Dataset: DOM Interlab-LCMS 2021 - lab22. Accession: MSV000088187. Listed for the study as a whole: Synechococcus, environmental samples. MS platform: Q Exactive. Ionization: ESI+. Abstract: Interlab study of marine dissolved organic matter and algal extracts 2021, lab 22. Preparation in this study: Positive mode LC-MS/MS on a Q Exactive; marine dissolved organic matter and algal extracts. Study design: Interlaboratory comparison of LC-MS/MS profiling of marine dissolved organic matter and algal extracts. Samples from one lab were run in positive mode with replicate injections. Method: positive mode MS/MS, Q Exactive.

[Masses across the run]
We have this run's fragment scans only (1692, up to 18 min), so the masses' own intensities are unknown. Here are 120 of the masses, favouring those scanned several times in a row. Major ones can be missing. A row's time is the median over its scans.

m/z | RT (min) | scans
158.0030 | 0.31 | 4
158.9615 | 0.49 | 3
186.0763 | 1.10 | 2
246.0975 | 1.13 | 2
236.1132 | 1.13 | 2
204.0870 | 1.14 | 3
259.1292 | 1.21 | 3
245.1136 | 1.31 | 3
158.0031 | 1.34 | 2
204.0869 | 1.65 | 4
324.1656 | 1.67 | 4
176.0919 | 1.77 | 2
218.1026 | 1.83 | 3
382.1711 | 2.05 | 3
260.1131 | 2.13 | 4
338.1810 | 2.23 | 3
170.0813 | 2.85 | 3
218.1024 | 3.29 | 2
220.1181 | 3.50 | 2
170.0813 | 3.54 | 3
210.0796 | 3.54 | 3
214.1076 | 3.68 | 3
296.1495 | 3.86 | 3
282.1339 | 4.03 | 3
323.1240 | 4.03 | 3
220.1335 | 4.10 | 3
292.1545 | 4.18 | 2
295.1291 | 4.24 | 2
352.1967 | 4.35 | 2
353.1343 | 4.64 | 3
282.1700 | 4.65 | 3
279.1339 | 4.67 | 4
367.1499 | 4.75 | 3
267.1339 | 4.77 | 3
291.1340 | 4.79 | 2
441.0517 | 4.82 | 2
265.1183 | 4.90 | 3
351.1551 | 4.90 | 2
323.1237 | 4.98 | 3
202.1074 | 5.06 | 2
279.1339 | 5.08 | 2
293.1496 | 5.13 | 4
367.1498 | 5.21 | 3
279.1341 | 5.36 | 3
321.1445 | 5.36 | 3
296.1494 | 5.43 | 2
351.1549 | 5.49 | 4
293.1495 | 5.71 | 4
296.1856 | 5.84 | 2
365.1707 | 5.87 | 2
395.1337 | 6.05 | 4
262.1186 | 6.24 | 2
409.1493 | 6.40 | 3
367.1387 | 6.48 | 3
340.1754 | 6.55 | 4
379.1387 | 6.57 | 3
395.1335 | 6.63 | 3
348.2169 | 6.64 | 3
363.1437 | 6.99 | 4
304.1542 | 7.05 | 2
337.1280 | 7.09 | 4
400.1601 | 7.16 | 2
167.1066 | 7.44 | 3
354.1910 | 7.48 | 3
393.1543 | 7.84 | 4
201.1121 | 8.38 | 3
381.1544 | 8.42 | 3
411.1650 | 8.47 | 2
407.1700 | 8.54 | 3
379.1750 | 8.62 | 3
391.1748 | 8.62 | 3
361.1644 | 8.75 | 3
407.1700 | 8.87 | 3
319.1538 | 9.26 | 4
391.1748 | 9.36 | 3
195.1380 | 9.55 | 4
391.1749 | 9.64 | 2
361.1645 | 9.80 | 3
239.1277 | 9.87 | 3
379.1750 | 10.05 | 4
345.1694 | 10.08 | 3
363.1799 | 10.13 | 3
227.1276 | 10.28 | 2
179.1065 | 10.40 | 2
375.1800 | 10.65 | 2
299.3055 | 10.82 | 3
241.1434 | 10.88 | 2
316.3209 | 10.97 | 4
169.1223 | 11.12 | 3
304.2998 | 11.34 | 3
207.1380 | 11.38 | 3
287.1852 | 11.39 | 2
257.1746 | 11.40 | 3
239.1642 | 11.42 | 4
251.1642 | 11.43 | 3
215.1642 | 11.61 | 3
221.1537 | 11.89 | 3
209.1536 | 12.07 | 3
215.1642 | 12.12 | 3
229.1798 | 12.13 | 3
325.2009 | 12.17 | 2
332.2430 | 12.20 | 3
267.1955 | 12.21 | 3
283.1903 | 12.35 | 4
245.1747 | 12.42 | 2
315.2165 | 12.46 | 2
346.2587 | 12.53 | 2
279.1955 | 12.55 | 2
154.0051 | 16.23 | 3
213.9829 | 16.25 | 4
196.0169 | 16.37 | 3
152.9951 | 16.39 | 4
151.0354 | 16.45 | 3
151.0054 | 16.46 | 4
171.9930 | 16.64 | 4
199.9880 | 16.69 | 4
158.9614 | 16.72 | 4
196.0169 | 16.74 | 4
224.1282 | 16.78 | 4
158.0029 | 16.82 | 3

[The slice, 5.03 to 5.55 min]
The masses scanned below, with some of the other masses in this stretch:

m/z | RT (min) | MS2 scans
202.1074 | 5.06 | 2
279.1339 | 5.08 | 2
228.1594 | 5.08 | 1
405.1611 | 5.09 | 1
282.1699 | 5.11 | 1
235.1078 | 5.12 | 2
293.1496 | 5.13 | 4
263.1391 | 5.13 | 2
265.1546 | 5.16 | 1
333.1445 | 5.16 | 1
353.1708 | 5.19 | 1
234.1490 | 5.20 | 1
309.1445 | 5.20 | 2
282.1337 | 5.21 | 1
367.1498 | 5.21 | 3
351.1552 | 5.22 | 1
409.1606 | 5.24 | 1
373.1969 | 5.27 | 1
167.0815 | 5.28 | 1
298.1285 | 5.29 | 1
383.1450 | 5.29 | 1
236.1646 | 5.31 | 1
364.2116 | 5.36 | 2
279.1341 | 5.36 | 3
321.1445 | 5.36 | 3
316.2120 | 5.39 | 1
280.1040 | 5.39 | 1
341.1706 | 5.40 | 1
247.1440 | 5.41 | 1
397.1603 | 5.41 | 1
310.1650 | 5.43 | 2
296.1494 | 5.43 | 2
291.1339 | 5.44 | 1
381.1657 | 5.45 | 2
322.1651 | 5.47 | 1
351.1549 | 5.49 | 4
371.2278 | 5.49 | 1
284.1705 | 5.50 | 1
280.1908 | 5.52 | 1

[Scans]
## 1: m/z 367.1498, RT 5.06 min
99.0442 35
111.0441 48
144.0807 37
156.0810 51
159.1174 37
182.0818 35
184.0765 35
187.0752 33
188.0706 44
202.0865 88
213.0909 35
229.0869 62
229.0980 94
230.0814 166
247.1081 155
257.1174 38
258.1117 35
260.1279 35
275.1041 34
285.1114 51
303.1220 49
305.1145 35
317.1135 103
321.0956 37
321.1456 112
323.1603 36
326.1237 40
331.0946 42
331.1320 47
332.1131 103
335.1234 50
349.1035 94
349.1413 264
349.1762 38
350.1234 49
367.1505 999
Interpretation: The ion is C17H23N2O7+.
Peak formulas, by exact mass:
- 367.1505: C17H23N2O7+ (precursor)
- 350.1234: C17H20NO7+ loss of NH3
- 335.1234: C16H19N2O6+ loss of CH4O
- 332.1131: C17H18NO6+ loss of H2O + NH3
- 326.1237: C15H20NO7+ loss of C2H3N
- 323.1603: C16H23N2O5+ loss of CO2
- 321.1456: C16H21N2O5+ loss of CH2O2
- 317.1135: C16H17N2O5+
- 260.1279: C15H18NO3+
- 258.1117: C15H16NO3+
- 257.1174: C16H17O3+
- 247.1081: C13H15N2O3+
- 230.0814: C13H12NO3+
- 229.0980: C13H13N2O2+
- 229.0869: C14H13O3+
- 213.0909: C14H13O2+
- 202.0865: C12H12NO2+
- 188.0706: C11H10NO2+
- 187.0752: C12H11O2+
- 184.0765: C12H10NO+
- 182.0818: C9H12NO3+
- 159.1174: C12H15+
- 156.0810: C11H10N+
- 144.0807: C10H10N+
- 111.0441: C6H7O2+
- 99.0442: C5H7O2+

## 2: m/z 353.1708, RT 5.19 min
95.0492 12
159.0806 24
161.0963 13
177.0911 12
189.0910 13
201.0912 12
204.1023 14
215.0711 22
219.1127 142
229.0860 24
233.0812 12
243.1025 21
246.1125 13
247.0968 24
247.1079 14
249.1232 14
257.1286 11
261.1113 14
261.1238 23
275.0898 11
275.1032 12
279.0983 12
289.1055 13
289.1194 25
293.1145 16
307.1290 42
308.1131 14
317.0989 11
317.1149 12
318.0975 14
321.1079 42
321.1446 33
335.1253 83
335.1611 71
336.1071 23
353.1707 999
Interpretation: Ion formula probably C17H25N2O6+. This scan alone may not settle the call.
Peak formulas, by exact mass:
- 353.1707: C17H25N2O6+ (precursor)
- 335.1611: C17H23N2O5+ loss of H2O
- 321.1446: C16H21N2O5+ loss of CH4O
- 308.1131: C15H18NO6+ loss of C2H7N
- 307.1290: C15H19N2O5+ loss of C2H6O
- 289.1194: C15H17N2O4+
- 279.0983: C13H15N2O5+ loss of C4H10O
- 275.1032: C14H15N2O4+
- 261.1238: C14H17N2O3+ loss of C3H8O3
- 261.1113: C15H17O4+ loss of C2H8N2O2
- 257.1286: C15H17N2O2+
- 249.1232: C13H17N2O3+
- 247.1079: C13H15N2O3+
- 247.0968: C14H15O4+
- 246.1125: C14H16NO3+
- 243.1025: C15H15O3+
- 233.0812: C13H13O4+
- 229.0860: C14H13O3+
- 219.1127: C12H15N2O2+
- 204.1023: C12H14NO2+
- 201.0912: C13H13O2+
- 189.0910: C12H13O2+
- 177.0911: C11H13O2+
- 161.0963: C11H13O+
- 159.0806: C11H11O+
- 95.0492: C6H7O+

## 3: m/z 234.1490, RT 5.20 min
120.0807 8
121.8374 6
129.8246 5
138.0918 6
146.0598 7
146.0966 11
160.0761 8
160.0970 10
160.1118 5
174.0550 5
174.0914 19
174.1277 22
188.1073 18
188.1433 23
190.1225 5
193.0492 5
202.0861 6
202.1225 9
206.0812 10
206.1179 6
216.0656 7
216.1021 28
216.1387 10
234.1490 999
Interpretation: The ion is C14H20NO2+.
Peak formulas, by exact mass:
- 234.1490: C14H20NO2+ (precursor)
- 216.1387: C14H18NO+ loss of H2O
- 206.1179: C12H16NO2+ loss of C2H4
- 202.1225: C13H16NO+ loss of CH4O
- 190.1225: C12H16NO+ loss of C2H4O
- 188.1433: C13H18N+ loss of CH2O2
- 188.1073: C12H14NO+ loss of C2H6O
- 174.1277: C12H16N+ loss of C2H4O2
- 174.0914: C11H12NO+ loss of C3H8O
- 160.1118: C11H14N+ loss of C3H6O2
- 160.0761: C10H10NO+ loss of C4H10O
- 146.0966: C10H12N+ loss of C4H8O2
- 146.0598: C9H8NO+ loss of C5H12O
- 138.0918: C8H12NO+ loss of C6H8O
- 120.0807: C8H10N+

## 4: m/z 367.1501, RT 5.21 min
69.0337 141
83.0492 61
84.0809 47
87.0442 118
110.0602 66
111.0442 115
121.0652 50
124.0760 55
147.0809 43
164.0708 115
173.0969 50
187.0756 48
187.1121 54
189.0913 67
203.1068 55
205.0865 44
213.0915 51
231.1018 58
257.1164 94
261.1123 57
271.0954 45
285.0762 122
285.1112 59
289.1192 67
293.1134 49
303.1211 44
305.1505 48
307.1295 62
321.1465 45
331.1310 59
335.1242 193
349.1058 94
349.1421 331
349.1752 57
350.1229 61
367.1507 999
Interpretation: Ion formula probably C17H23N2O7+.
Peak formulas, by exact mass:
- 367.1507: C17H23N2O7+ (precursor)
- 350.1229: C17H20NO7+ loss of NH3
- 335.1242: C16H19N2O6+ loss of CH4O
- 307.1295: C15H19N2O5+ loss of C2H4O2
- 305.1505: C16H21N2O4+ loss of CH2O3
- 293.1134: C14H17N2O5+ loss of C3H6O2
- 289.1192: C15H17N2O4+ loss of C2H6O3
- 285.0762: C16H13O5+
- 261.1123: C15H17O4+
- 257.1164: C16H17O3+
- 231.1018: C14H15O3+
- 213.0915: C14H13O2+
- 205.0865: C12H13O3+
- 203.1068: C13H15O2+
- 189.0913: C12H13O2+
- 187.1121: C13H15O+
- 187.0756: C12H11O2+
- 173.0969: C12H13O+
- 164.0708: C9H10NO2+
- 147.0809: C10H11O+
- 124.0760: C7H10NO+
- 121.0652: C8H9O+
- 111.0442: C6H7O2+
- 110.0602: C6H8NO+
- 87.0442: C4H7O2+
- 84.0809: C5H10N+
- 83.0492: C5H7O+
- 69.0337: C4H5O+

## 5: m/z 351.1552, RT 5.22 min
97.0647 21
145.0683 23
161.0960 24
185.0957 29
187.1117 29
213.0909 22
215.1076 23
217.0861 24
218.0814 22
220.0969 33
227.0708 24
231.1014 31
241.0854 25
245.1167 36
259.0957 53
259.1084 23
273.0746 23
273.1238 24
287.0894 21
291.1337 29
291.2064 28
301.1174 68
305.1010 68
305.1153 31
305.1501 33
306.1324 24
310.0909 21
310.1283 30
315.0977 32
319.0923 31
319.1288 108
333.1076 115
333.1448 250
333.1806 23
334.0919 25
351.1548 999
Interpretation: Ion formula probably C17H23N2O6+.
Peak formulas, by exact mass:
- 351.1548: C17H23N2O6+ (precursor)
- 333.1448: C17H21N2O5+ loss of H2O
- 319.1288: C16H19N2O5+ loss of CH4O
- 310.1283: C15H20NO6+ loss of C2H3N
- 305.1501: C16H21N2O4+ loss of CH2O2
- 305.1010: C16H17O6+ loss of CH6N2
- 301.1174: C16H17N2O4+
- 291.1337: C15H19N2O4+ loss of C2H4O2
- 273.1238: C15H17N2O3+ loss of C2H6O3
- 259.1084: C14H15N2O3+ loss of C3H8O3
- 259.0957: C15H15O4+ loss of C2H8N2O2
- 245.1167: C15H17O3+
- 241.0854: C15H13O3+
- 231.1014: C14H15O3+
- 227.0708: C14H11O3+
- 220.0969: C12H14NO3+
- 218.0814: C12H12NO3+
- 217.0861: C13H13O3+
- 215.1076: C14H15O2+
- 213.0909: C14H13O2+
- 187.1117: C13H15O+
- 185.0957: C13H13O+
- 161.0960: C11H13O+
- 97.0647: C6H9O+

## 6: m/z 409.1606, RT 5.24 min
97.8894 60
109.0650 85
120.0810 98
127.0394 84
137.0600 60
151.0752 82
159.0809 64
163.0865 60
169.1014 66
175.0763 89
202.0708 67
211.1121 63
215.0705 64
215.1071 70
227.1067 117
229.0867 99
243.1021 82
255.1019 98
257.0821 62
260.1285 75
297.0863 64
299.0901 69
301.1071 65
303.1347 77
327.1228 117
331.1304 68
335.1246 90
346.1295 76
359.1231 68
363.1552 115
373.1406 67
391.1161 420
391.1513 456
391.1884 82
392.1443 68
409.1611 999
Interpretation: Ion formula probably C19H25N2O8+.
Peak formulas, by exact mass:
- 409.1611: C19H25N2O8+ (precursor)
- 391.1513: C19H23N2O7+ loss of H2O
- 373.1406: C19H21N2O6+ loss of 2 H2O
- 363.1552: C18H23N2O6+ loss of CH2O2
- 359.1231: C18H19N2O6+
- 346.1295: C18H20NO6+ loss of CH5NO2
- 335.1246: C16H19N2O6+ loss of C3H6O2
- 303.1347: C16H19N2O4+
- 301.1071: C17H17O5+
- 297.0863: C16H13N2O4+
- 260.1285: C15H18NO3+
- 255.1019: C16H15O3+
- 243.1021: C15H15O3+
- 229.0867: C14H13O3+
- 227.1067: C15H15O2+
- 215.1071: C14H15O2+
- 215.0705: C13H11O3+
- 211.1121: C15H15O+
- 202.0708: C8H12NO5+
- 175.0763: C11H11O2+
- 169.1014: C13H13+
- 163.0865: C9H11N2O+
- 159.0809: C11H11O+
- 151.0752: C9H11O2+
- 137.0600: C8H9O2+
- 127.0394: C6H7O3+
- 120.0810: C8H10N+
- 109.0650: C7H9O+

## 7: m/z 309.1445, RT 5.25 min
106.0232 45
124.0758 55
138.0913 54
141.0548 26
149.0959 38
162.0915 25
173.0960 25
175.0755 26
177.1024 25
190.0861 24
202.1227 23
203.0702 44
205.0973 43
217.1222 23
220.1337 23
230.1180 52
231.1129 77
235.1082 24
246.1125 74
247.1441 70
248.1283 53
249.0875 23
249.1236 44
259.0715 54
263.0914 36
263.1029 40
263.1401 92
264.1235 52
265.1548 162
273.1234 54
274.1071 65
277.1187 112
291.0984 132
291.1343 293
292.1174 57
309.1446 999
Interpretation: Ion formula probably C15H21N2O5+.
Peak formulas, by exact mass:
- 309.1446: C15H21N2O5+ (precursor)
- 292.1174: C15H18NO5+ loss of NH3
- 291.1343: C15H19N2O4+ loss of H2O
- 277.1187: C14H17N2O4+ loss of CH4O
- 274.1071: C15H16NO4+ loss of H2O + NH3
- 273.1234: C15H17N2O3+ loss of 2 H2O
- 265.1548: C14H21N2O3+ loss of CO2
- 264.1235: C14H18NO4+ loss of CH3NO
- 263.1401: C14H19N2O3+ loss of CH2O2
- 263.1029: C13H15N2O4+ loss of C2H6O
- 263.0914: C14H15O5+ loss of CH6N2
- 249.1236: C13H17N2O3+ loss of C2H4O2
- 249.0875: C12H13N2O4+ loss of C3H8O
- 248.1283: C14H18NO3+ loss of CH3NO2
- 247.1441: C14H19N2O2+ loss of CH2O3
- 246.1125: C14H16NO3+ loss of CH5NO2
- 235.1082: C12H15N2O3+ loss of C3H6O2
- 231.1129: C13H15N2O2+ loss of C2H6O3
- 230.1180: C14H16NO2+ loss of CH5NO3
- 220.1337: C13H18NO2+ loss of C2H3NO3
- 217.1222: C14H17O2+ loss of CH4N2O3
- 205.0973: C11H13N2O2+
- 203.0702: C12H11O3+
- 202.1227: C13H16NO+
- 190.0861: C11H12NO2+
- 177.1024: C10H13N2O+
- 175.0755: C11H11O2+
- 173.0960: C12H13O+
- 162.0915: C10H12NO+
- 149.0959: C10H13O+
- 141.0548: C7H9O3+
- 138.0913: C8H12NO+
- 124.0758: C7H10NO+

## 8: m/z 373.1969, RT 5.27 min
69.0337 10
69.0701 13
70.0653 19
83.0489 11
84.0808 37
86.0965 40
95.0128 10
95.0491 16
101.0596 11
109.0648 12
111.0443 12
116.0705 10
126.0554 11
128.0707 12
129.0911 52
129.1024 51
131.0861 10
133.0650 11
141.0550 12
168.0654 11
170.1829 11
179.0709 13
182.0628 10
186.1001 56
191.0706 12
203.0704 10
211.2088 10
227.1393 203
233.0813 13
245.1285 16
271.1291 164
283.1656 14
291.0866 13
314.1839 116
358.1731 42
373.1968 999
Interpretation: Ion formula probably C17H29N2O7+.
Peak formulas, by exact mass:
- 373.1968: C17H29N2O7+ (precursor)
- 358.1731: C16H26N2O7+•
- 314.1839: C15H26N2O5+•
- 283.1656: C14H23N2O4+ loss of C3H6O3
- 271.1291: C12H19N2O5+
- 245.1285: C14H17N2O2+
- 227.1393: C11H19N2O3+
- 203.0704: C12H11O3+
- 191.0706: C11H11O3+
- 179.0709: C10H11O3+
- 168.0654: C8H10NO3+
- 141.0550: C7H9O3+
- 133.0650: C9H9O+
- 131.0861: C10H11+
- 129.1024: C6H13N2O+
- 129.0911: C7H13O2+
- 128.0707: C6H10NO2+
- 126.0554: C6H8NO2+
- 116.0705: C5H10NO2+
- 111.0443: C6H7O2+
- 109.0648: C7H9O+
- 101.0596: C5H9O2+
- 95.0491: C6H7O+
- 95.0128: C5H3O2+
- 86.0965: C5H12N+
- 84.0808: C5H10N+
- 83.0489: C5H7O+
- 70.0653: C4H8N+
- 69.0701: C5H9+
- 69.0337: C4H5O+

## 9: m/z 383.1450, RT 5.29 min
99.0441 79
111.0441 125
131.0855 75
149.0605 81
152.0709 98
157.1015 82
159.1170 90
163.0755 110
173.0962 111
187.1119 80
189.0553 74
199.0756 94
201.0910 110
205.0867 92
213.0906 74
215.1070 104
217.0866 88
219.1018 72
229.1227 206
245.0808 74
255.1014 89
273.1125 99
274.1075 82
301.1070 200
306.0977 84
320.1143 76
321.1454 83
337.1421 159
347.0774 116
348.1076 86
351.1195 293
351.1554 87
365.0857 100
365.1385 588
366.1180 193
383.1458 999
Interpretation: Losses from the precursor: NH3 to 366.1180, CH4O to 351.1195, H2O + NH3 to 348.1076. Small ions: 159.1170 C12H15+, 157.1015 C12H13+, 152.0709 C8H10NO2+, 131.0855 C10H11+, 111.0441 C6H7O2+, 99.0441 C5H7O2+. No formula scored well. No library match.

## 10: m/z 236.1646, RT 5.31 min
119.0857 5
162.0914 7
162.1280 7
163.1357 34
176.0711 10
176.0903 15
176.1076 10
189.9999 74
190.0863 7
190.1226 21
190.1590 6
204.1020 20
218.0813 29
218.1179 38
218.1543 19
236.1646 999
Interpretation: Ion formula probably C14H22NO2+.

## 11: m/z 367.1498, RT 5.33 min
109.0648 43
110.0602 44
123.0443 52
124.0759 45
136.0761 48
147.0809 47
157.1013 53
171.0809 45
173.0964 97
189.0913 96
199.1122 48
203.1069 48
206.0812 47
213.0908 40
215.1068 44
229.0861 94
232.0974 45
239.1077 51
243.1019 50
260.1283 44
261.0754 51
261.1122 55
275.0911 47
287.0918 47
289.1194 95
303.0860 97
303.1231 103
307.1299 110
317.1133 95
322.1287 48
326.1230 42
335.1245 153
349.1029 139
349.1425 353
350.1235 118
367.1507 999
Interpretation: Ion formula probably C17H23N2O7+. This scan alone may not settle the call.
Peak formulas, by exact mass:
- 367.1507: C17H23N2O7+ (precursor)
- 350.1235: C17H20NO7+ loss of NH3
- 335.1245: C16H19N2O6+ loss of CH4O
- 326.1230: C15H20NO7+ loss of C2H3N
- 322.1287: C16H20NO6+ loss of CH3NO
- 317.1133: C16H17N2O5+
- 307.1299: C15H19N2O5+ loss of C2H4O2
- 303.0860: C16H15O6+
- 289.1194: C15H17N2O4+ loss of C2H6O3
- 287.0918: C16H15O5+
- 275.0911: C15H15O5+ loss of C2H8N2O2
- 261.1122: C15H17O4+
- 261.0754: C14H13O5+
- 260.1283: C15H18NO3+
- 243.1019: C15H15O3+
- 239.1077: C16H15O2+
- 232.0974: C13H14NO3+
- 229.0861: C14H13O3+
- 215.1068: C14H15O2+
- 213.0908: C14H13O2+
- 206.0812: C11H12NO3+
- 203.1069: C13H15O2+
- 199.1122: C14H15O+
- 189.0913: C12H13O2+
- 173.0964: C12H13O+
- 171.0809: C12H11O+
- 157.1013: C12H13+
- 147.0809: C10H11O+
- 136.0761: C8H10NO+
- 124.0759: C7H10NO+
- 123.0443: C7H7O2+
- 110.0602: C6H8NO+
- 109.0648: C7H9O+

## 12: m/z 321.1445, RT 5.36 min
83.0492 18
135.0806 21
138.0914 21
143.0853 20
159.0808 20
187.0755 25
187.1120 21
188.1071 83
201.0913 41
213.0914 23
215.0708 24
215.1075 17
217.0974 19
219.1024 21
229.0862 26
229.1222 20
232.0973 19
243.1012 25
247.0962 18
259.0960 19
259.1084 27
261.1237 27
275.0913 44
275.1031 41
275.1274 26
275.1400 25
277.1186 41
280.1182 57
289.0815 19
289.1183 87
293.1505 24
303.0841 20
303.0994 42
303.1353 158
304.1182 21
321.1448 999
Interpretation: The ion is C16H21N2O5+.
Peak formulas, by exact mass:
- 321.1448: C16H21N2O5+ (precursor)
- 304.1182: C16H18NO5+ loss of NH3
- 293.1505: C15H21N2O4+ loss of CO
- 289.1183: C15H17N2O4+ loss of CH4O
- 280.1182: C14H18NO5+ loss of C2H3N
- 277.1186: C14H17N2O4+ loss of C2H4O
- 275.1400: C15H19N2O3+ loss of CH2O2
- 275.1031: C14H15N2O4+ loss of C2H6O
- 275.0913: C15H15O5+ loss of CH6N2
- 261.1237: C14H17N2O3+ loss of C2H4O2
- 259.1084: C14H15N2O3+ loss of C2H6O2
- 259.0960: C15H15O4+ loss of CH6N2O
- 247.0962: C14H15O4+ loss of C2H6N2O
- 243.1012: C15H15O3+ loss of CH6N2O2
- 232.0973: C13H14NO3+ loss of C3H7NO2
- 229.1222: C15H17O2+ loss of CH4N2O3
- 229.0862: C14H13O3+ loss of C2H8N2O2
- 219.1024: C13H15O3+
- 217.0974: C12H13N2O2+
- 215.1075: C14H15O2+
- 215.0708: C13H11O3+
- 213.0914: C14H13O2+
- 201.0913: C13H13O2+
- 188.1071: C12H14NO+
- 187.1120: C13H15O+
- 187.0755: C12H11O2+
- 159.0808: C11H11O+
- 143.0853: C11H11+
- 138.0914: C8H12NO+
- 135.0806: C9H11O+
- 83.0492: C5H7O+

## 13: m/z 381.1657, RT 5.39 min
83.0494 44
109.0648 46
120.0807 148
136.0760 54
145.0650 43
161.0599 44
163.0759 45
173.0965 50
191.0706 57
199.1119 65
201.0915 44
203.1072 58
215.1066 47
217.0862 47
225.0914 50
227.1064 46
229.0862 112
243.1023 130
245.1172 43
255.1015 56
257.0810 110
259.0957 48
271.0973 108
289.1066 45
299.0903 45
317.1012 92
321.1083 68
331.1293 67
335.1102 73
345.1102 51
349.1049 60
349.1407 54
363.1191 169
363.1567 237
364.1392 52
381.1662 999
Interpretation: Ion formula probably C18H25N2O7+.
Peak formulas, by exact mass:
- 381.1662: C18H25N2O7+ (precursor)
- 364.1392: C18H22NO7+ loss of NH3
- 349.1407: C17H21N2O6+ loss of CH4O
- 331.1293: C17H19N2O5+
- 321.1083: C15H17N2O6+ loss of C3H8O
- 317.1012: C17H17O6+
- 289.1066: C16H17O5+ loss of C2H8N2O2
- 271.0973: C16H15O4+
- 259.0957: C15H15O4+
- 257.0810: C15H13O4+
- 255.1015: C16H15O3+
- 245.1172: C15H17O3+
- 243.1023: C15H15O3+
- 229.0862: C14H13O3+
- 227.1064: C15H15O2+
- 225.0914: C15H13O2+
- 217.0862: C13H13O3+
- 215.1066: C14H15O2+
- 203.1072: C13H15O2+
- 201.0915: C13H13O2+
- 199.1119: C14H15O+
- 191.0706: C11H11O3+
- 173.0965: C12H13O+
- 163.0759: C10H11O2+
- 161.0599: C10H9O2+
- 145.0650: C10H9O+
- 136.0760: C8H10NO+
- 120.0807: C8H10N+
- 109.0648: C7H9O+
- 83.0494: C5H7O+

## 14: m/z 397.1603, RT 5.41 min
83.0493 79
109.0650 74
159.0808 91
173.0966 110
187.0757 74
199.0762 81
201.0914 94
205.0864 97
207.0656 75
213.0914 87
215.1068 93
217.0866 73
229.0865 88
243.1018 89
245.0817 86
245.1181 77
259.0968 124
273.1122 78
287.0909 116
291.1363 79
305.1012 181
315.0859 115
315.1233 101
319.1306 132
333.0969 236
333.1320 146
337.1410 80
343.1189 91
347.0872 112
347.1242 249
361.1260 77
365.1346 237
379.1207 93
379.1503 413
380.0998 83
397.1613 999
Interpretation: Ion formula probably C18H25N2O8+.
Peak formulas, by exact mass:
- 397.1613: C18H25N2O8+ (precursor)
- 379.1503: C18H23N2O7+ loss of H2O
- 365.1346: C17H21N2O7+ loss of CH4O
- 347.1242: C17H19N2O6+
- 333.0969: C17H17O7+
- 315.0859: C17H15O6+
- 305.1012: C16H17O6+ loss of C2H8N2O2
- 287.0909: C16H15O5+
- 273.1122: C16H17O4+
- 259.0968: C15H15O4+
- 245.1181: C15H17O3+
- 245.0817: C14H13O4+
- 243.1018: C15H15O3+
- 229.0865: C14H13O3+
- 217.0866: C13H13O3+
- 215.1068: C14H15O2+
- 213.0914: C14H13O2+
- 207.0656: C11H11O4+
- 205.0864: C12H13O3+
- 201.0914: C13H13O2+
- 199.0762: C13H11O2+
- 187.0757: C12H11O2+
- 173.0966: C12H13O+
- 159.0808: C11H11O+
- 109.0650: C7H9O+
- 83.0493: C5H7O+
Possible structures for C18H24N2O8 [M+H]+ (probability):
- [C-]#[N+]C(C(=O)OCC(O)C(O)C(O)C(O)COC(=O)C([N+]#[C-])=C(C)C)=C(C)C, p=13%
- other, p=87%

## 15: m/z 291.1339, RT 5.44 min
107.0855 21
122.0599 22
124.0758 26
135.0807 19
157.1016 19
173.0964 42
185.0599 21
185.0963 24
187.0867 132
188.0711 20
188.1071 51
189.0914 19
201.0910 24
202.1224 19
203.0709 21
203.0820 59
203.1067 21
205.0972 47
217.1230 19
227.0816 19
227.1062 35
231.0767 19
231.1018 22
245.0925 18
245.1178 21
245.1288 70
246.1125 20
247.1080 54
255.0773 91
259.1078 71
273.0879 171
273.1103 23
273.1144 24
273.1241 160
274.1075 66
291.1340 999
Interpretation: The ion is C15H19N2O4+.
Peak formulas, by exact mass:
- 291.1340: C15H19N2O4+ (precursor)
- 274.1075: C15H16NO4+ loss of NH3
- 273.1241: C15H17N2O3+ loss of H2O
- 259.1078: C14H15N2O3+ loss of CH4O
- 247.1080: C13H15N2O3+ loss of C2H4O
- 246.1125: C14H16NO3+ loss of CH3NO
- 245.1288: C14H17N2O2+ loss of CH2O2
- 245.0925: C13H13N2O3+ loss of C2H6O
- 231.1018: C14H15O3+ loss of CH4N2O
- 231.0767: C12H11N2O3+ loss of C3H8O
- 227.0816: C13H11N2O2+
- 217.1230: C14H17O2+ loss of CH2N2O2
- 205.0972: C11H13N2O2+ loss of C4H6O2
- 203.1067: C13H15O2+ loss of C2H4N2O2
- 203.0820: C11H11N2O2+ loss of C4H8O2
- 203.0709: C12H11O3+ loss of C3H8N2O
- 202.1224: C13H16NO+ loss of C2H3NO3
- 201.0910: C13H13O2+ loss of C2H6N2O2
- 189.0914: C12H13O2+
- 188.1071: C12H14NO+
- 188.0711: C11H10NO2+
- 187.0867: C11H11N2O+
- 185.0963: C13H13O+
- 185.0599: C12H9O2+
- 173.0964: C12H13O+
- 157.1016: C12H13+
- 135.0807: C9H11O+
- 124.0758: C7H10NO+
- 122.0599: C7H8NO+
- 107.0855: C8H11+

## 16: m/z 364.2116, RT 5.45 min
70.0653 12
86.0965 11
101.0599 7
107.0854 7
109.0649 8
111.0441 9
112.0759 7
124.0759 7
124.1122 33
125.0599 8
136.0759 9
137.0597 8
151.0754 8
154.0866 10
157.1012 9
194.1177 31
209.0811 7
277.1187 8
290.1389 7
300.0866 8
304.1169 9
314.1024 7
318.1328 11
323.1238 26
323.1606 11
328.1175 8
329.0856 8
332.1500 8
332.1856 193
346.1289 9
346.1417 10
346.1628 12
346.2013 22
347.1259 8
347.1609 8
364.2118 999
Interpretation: Ion C20H30NO5+, likely [M+H]+ of C20H29NO5; structure open.
Peak formulas, by exact mass:
- 364.2118: C20H30NO5+ (precursor)
- 346.2013: C20H28NO4+ loss of H2O
- 332.1856: C19H26NO4+ loss of CH4O
- 194.1177: C11H16NO2+
- 157.1012: C12H13+
- 154.0866: C8H12NO2+
- 151.0754: C9H11O2+
- 137.0597: C8H9O2+
- 136.0759: C8H10NO+
- 124.1122: C8H14N+
- 111.0441: C6H7O2+
- 86.0965: C5H12N+
- 70.0653: C4H8N+

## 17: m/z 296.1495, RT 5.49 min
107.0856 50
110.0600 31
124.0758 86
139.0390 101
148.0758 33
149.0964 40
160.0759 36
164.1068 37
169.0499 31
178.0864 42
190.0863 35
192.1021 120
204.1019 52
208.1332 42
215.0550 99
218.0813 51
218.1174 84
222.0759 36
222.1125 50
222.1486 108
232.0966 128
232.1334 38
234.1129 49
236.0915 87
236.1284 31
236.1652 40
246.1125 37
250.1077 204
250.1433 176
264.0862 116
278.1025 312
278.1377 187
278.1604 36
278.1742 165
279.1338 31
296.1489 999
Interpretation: Ion C15H22NO5+, likely [M+H]+ of C15H21NO5; structure open.
Peak formulas, by exact mass:
- 296.1489: C15H22NO5+ (precursor)
- 250.1433: C14H20NO3+ loss of CH2O2
- 250.1077: C13H16NO4+ loss of C2H6O
- 246.1125: C14H16NO3+
- 236.1284: C13H18NO3+ loss of C2H4O2
- 236.0915: C12H14NO4+ loss of C3H8O
- 234.1129: C13H16NO3+ loss of C2H6O2
- 232.1334: C14H18NO2+ loss of CH2O2 + H2O
- 232.0966: C13H14NO3+
- 222.1486: C13H20NO2+ loss of C2H2O3
- 222.1125: C12H16NO3+ loss of C3H6O2
- 222.0759: C11H12NO4+ loss of C4H10O
- 218.1174: C13H16NO2+ loss of C2H6O3
- 218.0813: C12H12NO3+
- 208.1332: C12H18NO2+ loss of C3H4O3
- 204.1019: C12H14NO2+ loss of C3H8O3
- 192.1021: C11H14NO2+
- 190.0863: C11H12NO2+
- 178.0864: C10H12NO2+
- 169.0499: C8H9O4+
- 164.1068: C10H14NO+
- 160.0759: C10H10NO+
- 149.0964: C10H13O+
- 148.0758: C9H10NO+
- 139.0390: C7H7O3+
- 124.0758: C7H10NO+
- 110.0600: C6H8NO+
- 107.0856: C8H11+

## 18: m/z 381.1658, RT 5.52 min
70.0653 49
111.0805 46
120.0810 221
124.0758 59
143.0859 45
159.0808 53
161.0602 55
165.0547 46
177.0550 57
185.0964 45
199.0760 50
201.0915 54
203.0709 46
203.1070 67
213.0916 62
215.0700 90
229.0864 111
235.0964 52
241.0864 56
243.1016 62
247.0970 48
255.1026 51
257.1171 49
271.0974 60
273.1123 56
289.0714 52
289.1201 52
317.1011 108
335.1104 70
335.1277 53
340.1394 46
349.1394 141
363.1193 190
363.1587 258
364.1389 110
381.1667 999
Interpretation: Ion formula probably C18H25N2O7+. This scan alone may not settle the call.
Peak formulas, by exact mass:
- 381.1667: C18H25N2O7+ (precursor)
- 364.1389: C18H22NO7+ loss of NH3
- 349.1394: C17H21N2O6+ loss of CH4O
- 340.1394: C16H22NO7+ loss of C2H3N
- 317.1011: C17H17O6+
- 289.0714: C15H13O6+
- 273.1123: C16H17O4+
- 271.0974: C16H15O4+
- 257.1171: C16H17O3+
- 255.1026: C16H15O3+
- 247.0970: C14H15O4+
- 243.1016: C15H15O3+
- 241.0864: C15H13O3+
- 235.0964: C13H15O4+
- 229.0864: C14H13O3+
- 215.0700: C13H11O3+
- 213.0916: C14H13O2+
- 203.1070: C13H15O2+
- 203.0709: C12H11O3+
- 201.0915: C13H13O2+
- 199.0760: C13H11O2+
- 185.0964: C13H13O+
- 177.0550: C10H9O3+
- 165.0547: C9H9O3+
- 161.0602: C10H9O2+
- 159.0808: C11H11O+
- 143.0859: C11H11+
- 124.0758: C7H10NO+
- 120.0810: C8H10N+
- 111.0805: C7H11O+
- 70.0653: C4H8N+

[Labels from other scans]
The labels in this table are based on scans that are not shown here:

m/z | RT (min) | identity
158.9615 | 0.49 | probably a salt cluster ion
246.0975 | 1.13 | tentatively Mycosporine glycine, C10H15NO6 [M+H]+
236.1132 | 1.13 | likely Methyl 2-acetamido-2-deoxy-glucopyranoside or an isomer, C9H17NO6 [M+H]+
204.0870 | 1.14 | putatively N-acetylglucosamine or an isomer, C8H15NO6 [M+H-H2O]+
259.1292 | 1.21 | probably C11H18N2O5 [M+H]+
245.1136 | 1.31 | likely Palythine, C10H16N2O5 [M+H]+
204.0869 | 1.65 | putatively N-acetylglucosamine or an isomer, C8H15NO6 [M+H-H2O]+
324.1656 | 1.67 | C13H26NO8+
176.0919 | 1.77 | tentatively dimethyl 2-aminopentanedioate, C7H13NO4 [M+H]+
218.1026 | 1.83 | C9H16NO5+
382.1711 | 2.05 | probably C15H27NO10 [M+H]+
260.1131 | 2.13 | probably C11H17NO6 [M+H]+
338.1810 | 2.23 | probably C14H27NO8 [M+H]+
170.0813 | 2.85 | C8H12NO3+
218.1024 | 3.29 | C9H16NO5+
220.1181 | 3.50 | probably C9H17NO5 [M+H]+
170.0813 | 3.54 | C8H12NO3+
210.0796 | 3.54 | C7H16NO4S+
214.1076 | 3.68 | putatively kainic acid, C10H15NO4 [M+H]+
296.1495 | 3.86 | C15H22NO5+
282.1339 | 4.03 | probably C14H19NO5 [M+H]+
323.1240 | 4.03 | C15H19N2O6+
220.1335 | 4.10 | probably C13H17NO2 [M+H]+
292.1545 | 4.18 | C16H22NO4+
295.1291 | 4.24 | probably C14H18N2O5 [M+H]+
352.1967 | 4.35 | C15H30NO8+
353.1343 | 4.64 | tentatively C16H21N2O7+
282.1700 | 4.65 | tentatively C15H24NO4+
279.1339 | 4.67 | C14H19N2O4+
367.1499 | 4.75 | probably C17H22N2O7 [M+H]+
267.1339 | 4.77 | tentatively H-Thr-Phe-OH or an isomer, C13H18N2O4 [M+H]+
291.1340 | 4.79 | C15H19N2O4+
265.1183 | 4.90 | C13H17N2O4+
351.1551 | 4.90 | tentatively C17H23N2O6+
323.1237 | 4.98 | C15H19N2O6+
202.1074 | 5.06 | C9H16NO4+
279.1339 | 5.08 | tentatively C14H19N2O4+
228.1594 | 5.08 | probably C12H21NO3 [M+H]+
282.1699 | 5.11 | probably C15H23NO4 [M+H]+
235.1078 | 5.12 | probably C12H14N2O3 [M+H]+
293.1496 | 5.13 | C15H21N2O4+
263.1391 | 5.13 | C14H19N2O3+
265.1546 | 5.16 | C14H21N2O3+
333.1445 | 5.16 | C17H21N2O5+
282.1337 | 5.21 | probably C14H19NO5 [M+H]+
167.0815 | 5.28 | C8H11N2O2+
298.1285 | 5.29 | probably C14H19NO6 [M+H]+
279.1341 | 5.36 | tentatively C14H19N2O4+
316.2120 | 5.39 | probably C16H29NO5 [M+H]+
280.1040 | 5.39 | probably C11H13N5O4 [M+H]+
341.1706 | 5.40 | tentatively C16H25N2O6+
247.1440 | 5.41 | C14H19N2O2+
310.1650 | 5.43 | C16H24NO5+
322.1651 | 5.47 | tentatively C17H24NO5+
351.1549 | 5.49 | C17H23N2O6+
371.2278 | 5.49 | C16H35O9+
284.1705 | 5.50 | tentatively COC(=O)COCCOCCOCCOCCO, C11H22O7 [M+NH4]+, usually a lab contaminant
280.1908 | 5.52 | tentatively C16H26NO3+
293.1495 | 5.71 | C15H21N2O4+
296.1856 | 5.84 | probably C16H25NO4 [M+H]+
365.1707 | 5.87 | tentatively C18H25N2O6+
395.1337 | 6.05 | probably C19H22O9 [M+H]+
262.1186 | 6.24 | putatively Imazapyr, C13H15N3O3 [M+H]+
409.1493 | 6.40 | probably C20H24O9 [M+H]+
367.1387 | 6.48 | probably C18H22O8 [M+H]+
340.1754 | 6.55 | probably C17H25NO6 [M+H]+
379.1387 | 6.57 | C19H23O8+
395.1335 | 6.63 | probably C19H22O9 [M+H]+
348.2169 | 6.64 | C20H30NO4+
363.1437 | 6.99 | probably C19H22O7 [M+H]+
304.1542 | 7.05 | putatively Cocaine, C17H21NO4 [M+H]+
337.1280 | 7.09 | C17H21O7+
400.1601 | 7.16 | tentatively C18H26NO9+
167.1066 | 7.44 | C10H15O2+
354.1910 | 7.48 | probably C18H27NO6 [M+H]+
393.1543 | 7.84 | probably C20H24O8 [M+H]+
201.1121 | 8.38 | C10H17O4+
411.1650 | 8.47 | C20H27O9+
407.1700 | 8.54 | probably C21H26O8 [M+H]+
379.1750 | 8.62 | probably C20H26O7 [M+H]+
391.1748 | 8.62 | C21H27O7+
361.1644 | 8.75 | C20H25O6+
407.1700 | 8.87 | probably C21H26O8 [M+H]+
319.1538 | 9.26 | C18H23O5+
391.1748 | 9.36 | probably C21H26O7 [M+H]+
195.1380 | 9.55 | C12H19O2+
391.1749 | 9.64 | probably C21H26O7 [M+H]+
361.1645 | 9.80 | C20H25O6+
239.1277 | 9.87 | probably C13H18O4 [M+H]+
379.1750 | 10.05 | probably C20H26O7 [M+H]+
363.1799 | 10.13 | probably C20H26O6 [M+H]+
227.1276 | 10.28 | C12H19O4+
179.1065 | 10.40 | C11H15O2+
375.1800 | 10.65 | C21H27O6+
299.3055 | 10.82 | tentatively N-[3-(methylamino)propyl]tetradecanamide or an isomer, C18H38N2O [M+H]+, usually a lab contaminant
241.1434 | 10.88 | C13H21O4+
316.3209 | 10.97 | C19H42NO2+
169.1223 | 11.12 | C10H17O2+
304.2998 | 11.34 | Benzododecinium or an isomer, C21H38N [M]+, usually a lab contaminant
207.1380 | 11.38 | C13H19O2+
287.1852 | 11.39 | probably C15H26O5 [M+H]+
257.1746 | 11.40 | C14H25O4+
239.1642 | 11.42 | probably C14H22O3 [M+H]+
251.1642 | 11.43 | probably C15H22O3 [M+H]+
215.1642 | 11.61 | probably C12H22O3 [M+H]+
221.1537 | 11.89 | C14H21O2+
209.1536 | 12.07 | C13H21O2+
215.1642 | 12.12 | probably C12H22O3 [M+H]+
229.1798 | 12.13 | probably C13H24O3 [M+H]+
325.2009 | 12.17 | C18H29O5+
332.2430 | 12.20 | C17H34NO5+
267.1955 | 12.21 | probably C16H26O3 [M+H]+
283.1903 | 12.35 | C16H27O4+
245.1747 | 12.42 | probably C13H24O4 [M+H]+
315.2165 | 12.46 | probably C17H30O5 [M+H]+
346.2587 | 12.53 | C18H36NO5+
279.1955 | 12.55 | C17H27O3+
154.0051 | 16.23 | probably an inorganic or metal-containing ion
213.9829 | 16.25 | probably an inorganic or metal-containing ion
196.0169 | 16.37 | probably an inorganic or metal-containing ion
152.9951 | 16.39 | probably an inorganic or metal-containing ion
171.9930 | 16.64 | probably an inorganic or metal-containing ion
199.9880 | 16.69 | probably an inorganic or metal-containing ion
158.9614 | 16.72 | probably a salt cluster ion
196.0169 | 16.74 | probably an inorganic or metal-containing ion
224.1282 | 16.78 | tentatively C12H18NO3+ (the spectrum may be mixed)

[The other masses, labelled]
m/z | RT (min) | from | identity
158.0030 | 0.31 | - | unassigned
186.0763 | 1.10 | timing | probably [M+H-2H2O]+ of the molecule that gives 204.0870 (putatively N-acetylglucosamine or an isomer)
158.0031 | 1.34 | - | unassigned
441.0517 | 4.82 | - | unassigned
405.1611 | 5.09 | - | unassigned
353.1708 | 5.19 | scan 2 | tentatively C17H25N2O6+
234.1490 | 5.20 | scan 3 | C14H20NO2+
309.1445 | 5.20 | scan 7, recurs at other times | tentatively C15H21N2O5+ (perhaps background, or a peak's tail)
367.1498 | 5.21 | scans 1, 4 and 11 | C17H23N2O7+
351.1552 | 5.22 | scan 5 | tentatively C17H23N2O6+
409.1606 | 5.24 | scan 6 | tentatively C19H25N2O8+
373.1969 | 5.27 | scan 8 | tentatively C17H29N2O7+
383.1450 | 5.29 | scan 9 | unassigned
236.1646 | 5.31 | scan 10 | tentatively C14H22NO2+
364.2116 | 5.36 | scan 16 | probably C20H29NO5 [M+H]+
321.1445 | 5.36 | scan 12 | C16H21N2O5+
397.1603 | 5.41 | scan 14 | tentatively C18H25N2O8+
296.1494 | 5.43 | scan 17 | probably C15H21NO5 [M+H]+
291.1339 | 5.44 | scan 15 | C15H19N2O4+
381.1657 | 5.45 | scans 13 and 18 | tentatively C18H25N2O7+
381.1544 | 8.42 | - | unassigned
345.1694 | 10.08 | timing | probably [M+H-H2O]+ of the molecule that gives 363.1799 (C20H26O6)
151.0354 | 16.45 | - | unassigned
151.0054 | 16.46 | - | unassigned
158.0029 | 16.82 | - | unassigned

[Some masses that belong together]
- At 1.14 min, 2 masses probably come from one molecule, putatively N-acetylglucosamine or an isomer (C8H15NO6): 204.0870 [M+H-H2O]+ and 186.0763 [M+H-2H2O]+.
- At 10.13 min, 2 masses probably come from one molecule, C20H26O6: 363.1799 [M+H]+ and 345.1694 [M+H-H2O]+.